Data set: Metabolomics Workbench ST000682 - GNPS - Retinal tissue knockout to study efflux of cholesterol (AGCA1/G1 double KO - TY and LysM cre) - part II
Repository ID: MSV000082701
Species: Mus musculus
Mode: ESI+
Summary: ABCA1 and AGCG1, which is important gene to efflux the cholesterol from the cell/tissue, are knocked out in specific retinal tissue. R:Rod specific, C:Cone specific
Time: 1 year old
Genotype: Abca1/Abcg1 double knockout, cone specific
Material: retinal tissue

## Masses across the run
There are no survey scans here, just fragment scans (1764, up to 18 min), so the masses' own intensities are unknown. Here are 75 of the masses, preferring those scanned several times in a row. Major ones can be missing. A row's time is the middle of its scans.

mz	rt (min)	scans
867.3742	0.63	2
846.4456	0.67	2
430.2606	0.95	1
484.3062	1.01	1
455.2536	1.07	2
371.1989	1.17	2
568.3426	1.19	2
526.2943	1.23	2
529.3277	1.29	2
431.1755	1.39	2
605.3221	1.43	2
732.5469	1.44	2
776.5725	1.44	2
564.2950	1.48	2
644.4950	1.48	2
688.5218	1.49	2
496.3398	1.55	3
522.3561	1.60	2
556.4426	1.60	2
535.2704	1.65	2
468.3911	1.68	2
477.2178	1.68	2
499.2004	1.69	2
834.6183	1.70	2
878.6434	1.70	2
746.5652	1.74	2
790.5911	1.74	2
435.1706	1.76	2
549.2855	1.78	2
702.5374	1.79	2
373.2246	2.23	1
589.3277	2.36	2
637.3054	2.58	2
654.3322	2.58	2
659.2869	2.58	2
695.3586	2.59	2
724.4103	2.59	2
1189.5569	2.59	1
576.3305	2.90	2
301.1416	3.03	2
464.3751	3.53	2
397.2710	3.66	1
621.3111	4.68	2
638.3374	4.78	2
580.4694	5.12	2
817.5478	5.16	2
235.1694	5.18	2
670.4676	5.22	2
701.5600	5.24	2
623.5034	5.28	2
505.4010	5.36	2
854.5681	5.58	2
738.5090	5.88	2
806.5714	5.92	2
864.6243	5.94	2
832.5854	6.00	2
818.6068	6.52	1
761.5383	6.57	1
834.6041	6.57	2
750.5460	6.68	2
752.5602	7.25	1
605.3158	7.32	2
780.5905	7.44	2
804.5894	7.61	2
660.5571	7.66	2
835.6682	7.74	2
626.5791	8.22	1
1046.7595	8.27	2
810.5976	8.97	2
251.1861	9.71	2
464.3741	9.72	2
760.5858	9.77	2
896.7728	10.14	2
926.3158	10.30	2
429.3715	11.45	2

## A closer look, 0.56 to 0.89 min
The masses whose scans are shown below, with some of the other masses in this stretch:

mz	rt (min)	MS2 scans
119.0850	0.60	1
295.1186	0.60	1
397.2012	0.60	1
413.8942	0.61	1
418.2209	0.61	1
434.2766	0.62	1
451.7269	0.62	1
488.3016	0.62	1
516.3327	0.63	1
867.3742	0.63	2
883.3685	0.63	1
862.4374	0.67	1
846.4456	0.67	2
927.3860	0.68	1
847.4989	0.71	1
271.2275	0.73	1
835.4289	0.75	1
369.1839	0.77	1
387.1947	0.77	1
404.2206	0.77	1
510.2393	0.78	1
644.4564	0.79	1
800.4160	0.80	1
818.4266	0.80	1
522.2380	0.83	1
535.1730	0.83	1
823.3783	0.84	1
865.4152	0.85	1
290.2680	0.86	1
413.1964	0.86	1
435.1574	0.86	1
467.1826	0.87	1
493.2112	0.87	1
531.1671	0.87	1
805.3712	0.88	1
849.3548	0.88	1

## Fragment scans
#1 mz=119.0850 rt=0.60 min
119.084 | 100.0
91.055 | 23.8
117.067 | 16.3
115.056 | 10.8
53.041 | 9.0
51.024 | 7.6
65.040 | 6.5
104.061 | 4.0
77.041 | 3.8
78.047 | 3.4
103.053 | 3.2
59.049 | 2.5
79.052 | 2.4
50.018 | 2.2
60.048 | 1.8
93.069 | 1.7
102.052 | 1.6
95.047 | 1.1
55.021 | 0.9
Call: By mass alone: 93.069 C7H9+, 91.055 C7H7+.

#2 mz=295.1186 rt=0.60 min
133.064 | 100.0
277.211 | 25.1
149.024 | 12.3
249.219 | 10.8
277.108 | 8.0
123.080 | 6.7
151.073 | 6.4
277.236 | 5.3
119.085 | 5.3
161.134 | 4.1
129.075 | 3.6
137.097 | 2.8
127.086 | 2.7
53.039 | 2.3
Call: Tentative composition C15H19O6+.
Annotated peaks:
m/z 119.085 C9H11+
m/z 123.080 C8H11O+
m/z 133.064 C9H9O+
m/z 149.024 C8H5O3+
m/z 277.108 C15H17O5+

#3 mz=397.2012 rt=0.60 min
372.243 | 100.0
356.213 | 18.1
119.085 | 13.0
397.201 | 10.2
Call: Tentative composition C24H29O5+. This scan alone may not settle the call. Some main peaks are unassigned, so the spectrum may be mixed.

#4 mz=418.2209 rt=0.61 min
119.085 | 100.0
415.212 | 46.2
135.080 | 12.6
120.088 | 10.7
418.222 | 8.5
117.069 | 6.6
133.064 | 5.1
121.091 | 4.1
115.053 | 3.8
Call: By mass alone: 119.085 C9H11+, 117.069 C9H9+.

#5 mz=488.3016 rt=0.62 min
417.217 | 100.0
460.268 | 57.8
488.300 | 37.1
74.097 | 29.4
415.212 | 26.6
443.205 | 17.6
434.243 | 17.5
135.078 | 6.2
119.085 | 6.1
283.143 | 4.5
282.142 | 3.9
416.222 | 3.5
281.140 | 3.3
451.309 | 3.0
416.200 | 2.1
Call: Losses from the precursor: C2H4 to 460.268. Tentative formulas, best first: C28H42NO6+, score 0.51. Under C28H42NO6+: assigned ions: 460.268 C26H38NO6+, 415.212 C24H31O6+, 119.085 C9H11+, 74.097 C4H12N+.

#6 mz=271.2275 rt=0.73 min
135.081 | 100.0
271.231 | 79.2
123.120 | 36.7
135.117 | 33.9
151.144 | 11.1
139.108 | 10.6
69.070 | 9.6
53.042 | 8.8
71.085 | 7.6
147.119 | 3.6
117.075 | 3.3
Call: By mass alone: 71.085 C5H11+, 69.070 C5H9+.

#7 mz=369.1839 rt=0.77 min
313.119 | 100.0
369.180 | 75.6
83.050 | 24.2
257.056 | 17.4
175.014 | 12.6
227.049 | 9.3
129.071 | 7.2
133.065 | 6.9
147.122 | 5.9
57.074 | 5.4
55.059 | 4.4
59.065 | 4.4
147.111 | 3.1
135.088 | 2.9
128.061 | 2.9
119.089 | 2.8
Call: Tentative composition C21H25N2O4+.
Annotated peaks:
m/z 83.050 C5H7O+
m/z 133.065 C9H9O+
m/z 257.056 C13H9N2O4+
m/z 313.119 C17H17N2O4+
m/z 369.180 C21H25N2O4+ precursor

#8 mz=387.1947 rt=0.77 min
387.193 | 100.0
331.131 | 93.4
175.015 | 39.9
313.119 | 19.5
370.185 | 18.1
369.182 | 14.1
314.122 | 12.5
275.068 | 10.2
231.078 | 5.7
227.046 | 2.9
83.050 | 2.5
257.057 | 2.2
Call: Tentative composition C21H27N2O5+. This scan alone may not settle the call.
Annotated peaks:
m/z 231.078 C12H11N2O3+
m/z 275.068 C13H11N2O5+
m/z 313.119 C17H17N2O4+
m/z 331.131 C17H19N2O5+
m/z 369.182 C21H25N2O4+
m/z 387.193 C21H27N2O5+ precursor

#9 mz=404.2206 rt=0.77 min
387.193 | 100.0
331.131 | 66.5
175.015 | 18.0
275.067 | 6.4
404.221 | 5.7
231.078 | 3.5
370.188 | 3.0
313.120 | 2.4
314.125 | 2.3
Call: Reads as metal adduct ion.

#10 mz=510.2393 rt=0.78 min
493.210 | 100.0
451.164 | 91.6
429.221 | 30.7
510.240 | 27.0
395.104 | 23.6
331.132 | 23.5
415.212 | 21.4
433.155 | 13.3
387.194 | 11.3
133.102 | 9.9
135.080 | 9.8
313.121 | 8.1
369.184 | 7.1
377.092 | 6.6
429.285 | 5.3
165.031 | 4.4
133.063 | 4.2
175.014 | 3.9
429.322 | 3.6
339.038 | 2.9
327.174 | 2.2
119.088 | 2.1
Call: Losses from the precursor: NH3 to 493.210, C3H9N to 451.164. Tentative formulas, best first: C31H32N3O4+, score 0.65. Under C31H32N3O4+: fragments: 493.210 C31H29N2O4+, 451.164 C28H23N2O4+, 433.155 C28H21N2O3+, 395.104 C24H15N2O4+, 369.184 C26H25O2+, 331.132 C22H19O3+, 313.121 C22H17O2+, 135.080 C9H11O+.

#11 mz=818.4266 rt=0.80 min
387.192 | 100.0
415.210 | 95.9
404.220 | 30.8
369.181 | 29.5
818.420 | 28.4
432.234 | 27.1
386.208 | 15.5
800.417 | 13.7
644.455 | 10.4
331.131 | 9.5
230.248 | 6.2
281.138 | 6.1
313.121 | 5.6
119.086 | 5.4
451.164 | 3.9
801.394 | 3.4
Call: Losses from the precursor: H2O to 800.417. By mass alone: 119.086 C9H11+.

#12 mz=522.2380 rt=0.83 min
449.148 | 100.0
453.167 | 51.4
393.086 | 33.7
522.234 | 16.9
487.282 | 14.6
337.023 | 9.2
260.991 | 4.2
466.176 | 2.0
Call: Tentative formulas, best first: C23H40NO10S+, score 0.27; C32H32N3O4+, score 0.12.

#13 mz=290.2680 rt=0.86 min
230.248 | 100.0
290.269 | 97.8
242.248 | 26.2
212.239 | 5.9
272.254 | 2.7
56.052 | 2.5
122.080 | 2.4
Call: Tentative composition C16H36NO3+.
Annotated peaks:
m/z 230.248 C14H32NO+
m/z 242.248 C15H32NO+
m/z 290.269 C16H36NO3+ precursor
Ranked candidates for C16H36NO3 [M]+:
dodecyl-hydroxy-bis(2-hydroxyethyl)azanium, CCCCCCCCCCCC[N+](O)(CCO)CCO, p=7%
CCCCCCCCCCCC[N+](CO)(CO)CCO (in silico), p=6%
something else, p=87%

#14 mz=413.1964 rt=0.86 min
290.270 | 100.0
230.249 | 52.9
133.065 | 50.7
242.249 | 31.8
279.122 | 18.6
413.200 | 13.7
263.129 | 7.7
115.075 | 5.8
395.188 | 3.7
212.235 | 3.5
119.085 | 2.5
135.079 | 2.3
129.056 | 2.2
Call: Tentative composition C24H29O6+. This scan alone may not settle the call. Some main peaks are unassigned, so the spectrum may be mixed.

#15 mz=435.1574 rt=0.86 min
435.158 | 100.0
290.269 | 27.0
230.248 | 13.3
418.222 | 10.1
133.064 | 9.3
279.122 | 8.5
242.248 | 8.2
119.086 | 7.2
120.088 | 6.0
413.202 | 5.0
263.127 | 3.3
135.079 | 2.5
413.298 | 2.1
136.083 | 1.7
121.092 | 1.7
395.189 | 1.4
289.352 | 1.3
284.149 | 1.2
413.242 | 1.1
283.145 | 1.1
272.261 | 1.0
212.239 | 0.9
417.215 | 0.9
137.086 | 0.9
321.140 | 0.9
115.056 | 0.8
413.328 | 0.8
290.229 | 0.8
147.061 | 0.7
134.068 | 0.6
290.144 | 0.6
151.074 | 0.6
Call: Tentative composition C24H28KO5+. Another ion of the same compound would help confirm this.

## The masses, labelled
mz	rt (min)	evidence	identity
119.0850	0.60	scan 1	unknown
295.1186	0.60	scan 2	tentatively C15H19O6+
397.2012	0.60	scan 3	tentatively C24H29O5+ (the spectrum may be mixed)
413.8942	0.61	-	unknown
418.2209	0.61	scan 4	unknown
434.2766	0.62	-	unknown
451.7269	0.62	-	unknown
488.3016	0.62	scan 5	unknown
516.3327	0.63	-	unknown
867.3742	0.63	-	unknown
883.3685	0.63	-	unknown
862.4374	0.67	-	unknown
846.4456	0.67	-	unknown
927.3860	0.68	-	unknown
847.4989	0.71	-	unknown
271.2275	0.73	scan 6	unknown
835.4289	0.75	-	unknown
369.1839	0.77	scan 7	tentatively C21H25N2O4+
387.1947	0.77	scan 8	tentatively C21H27N2O5+
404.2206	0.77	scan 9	probably a metal adduct ion
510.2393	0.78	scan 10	unknown
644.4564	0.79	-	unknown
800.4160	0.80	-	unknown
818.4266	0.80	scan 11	unknown
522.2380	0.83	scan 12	unknown
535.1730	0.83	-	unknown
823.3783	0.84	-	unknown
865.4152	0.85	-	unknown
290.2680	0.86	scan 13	tentatively C16H36NO3+
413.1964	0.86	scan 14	tentatively C24H29O6+ (the spectrum may be mixed)
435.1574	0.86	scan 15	tentatively C24H28KO5+
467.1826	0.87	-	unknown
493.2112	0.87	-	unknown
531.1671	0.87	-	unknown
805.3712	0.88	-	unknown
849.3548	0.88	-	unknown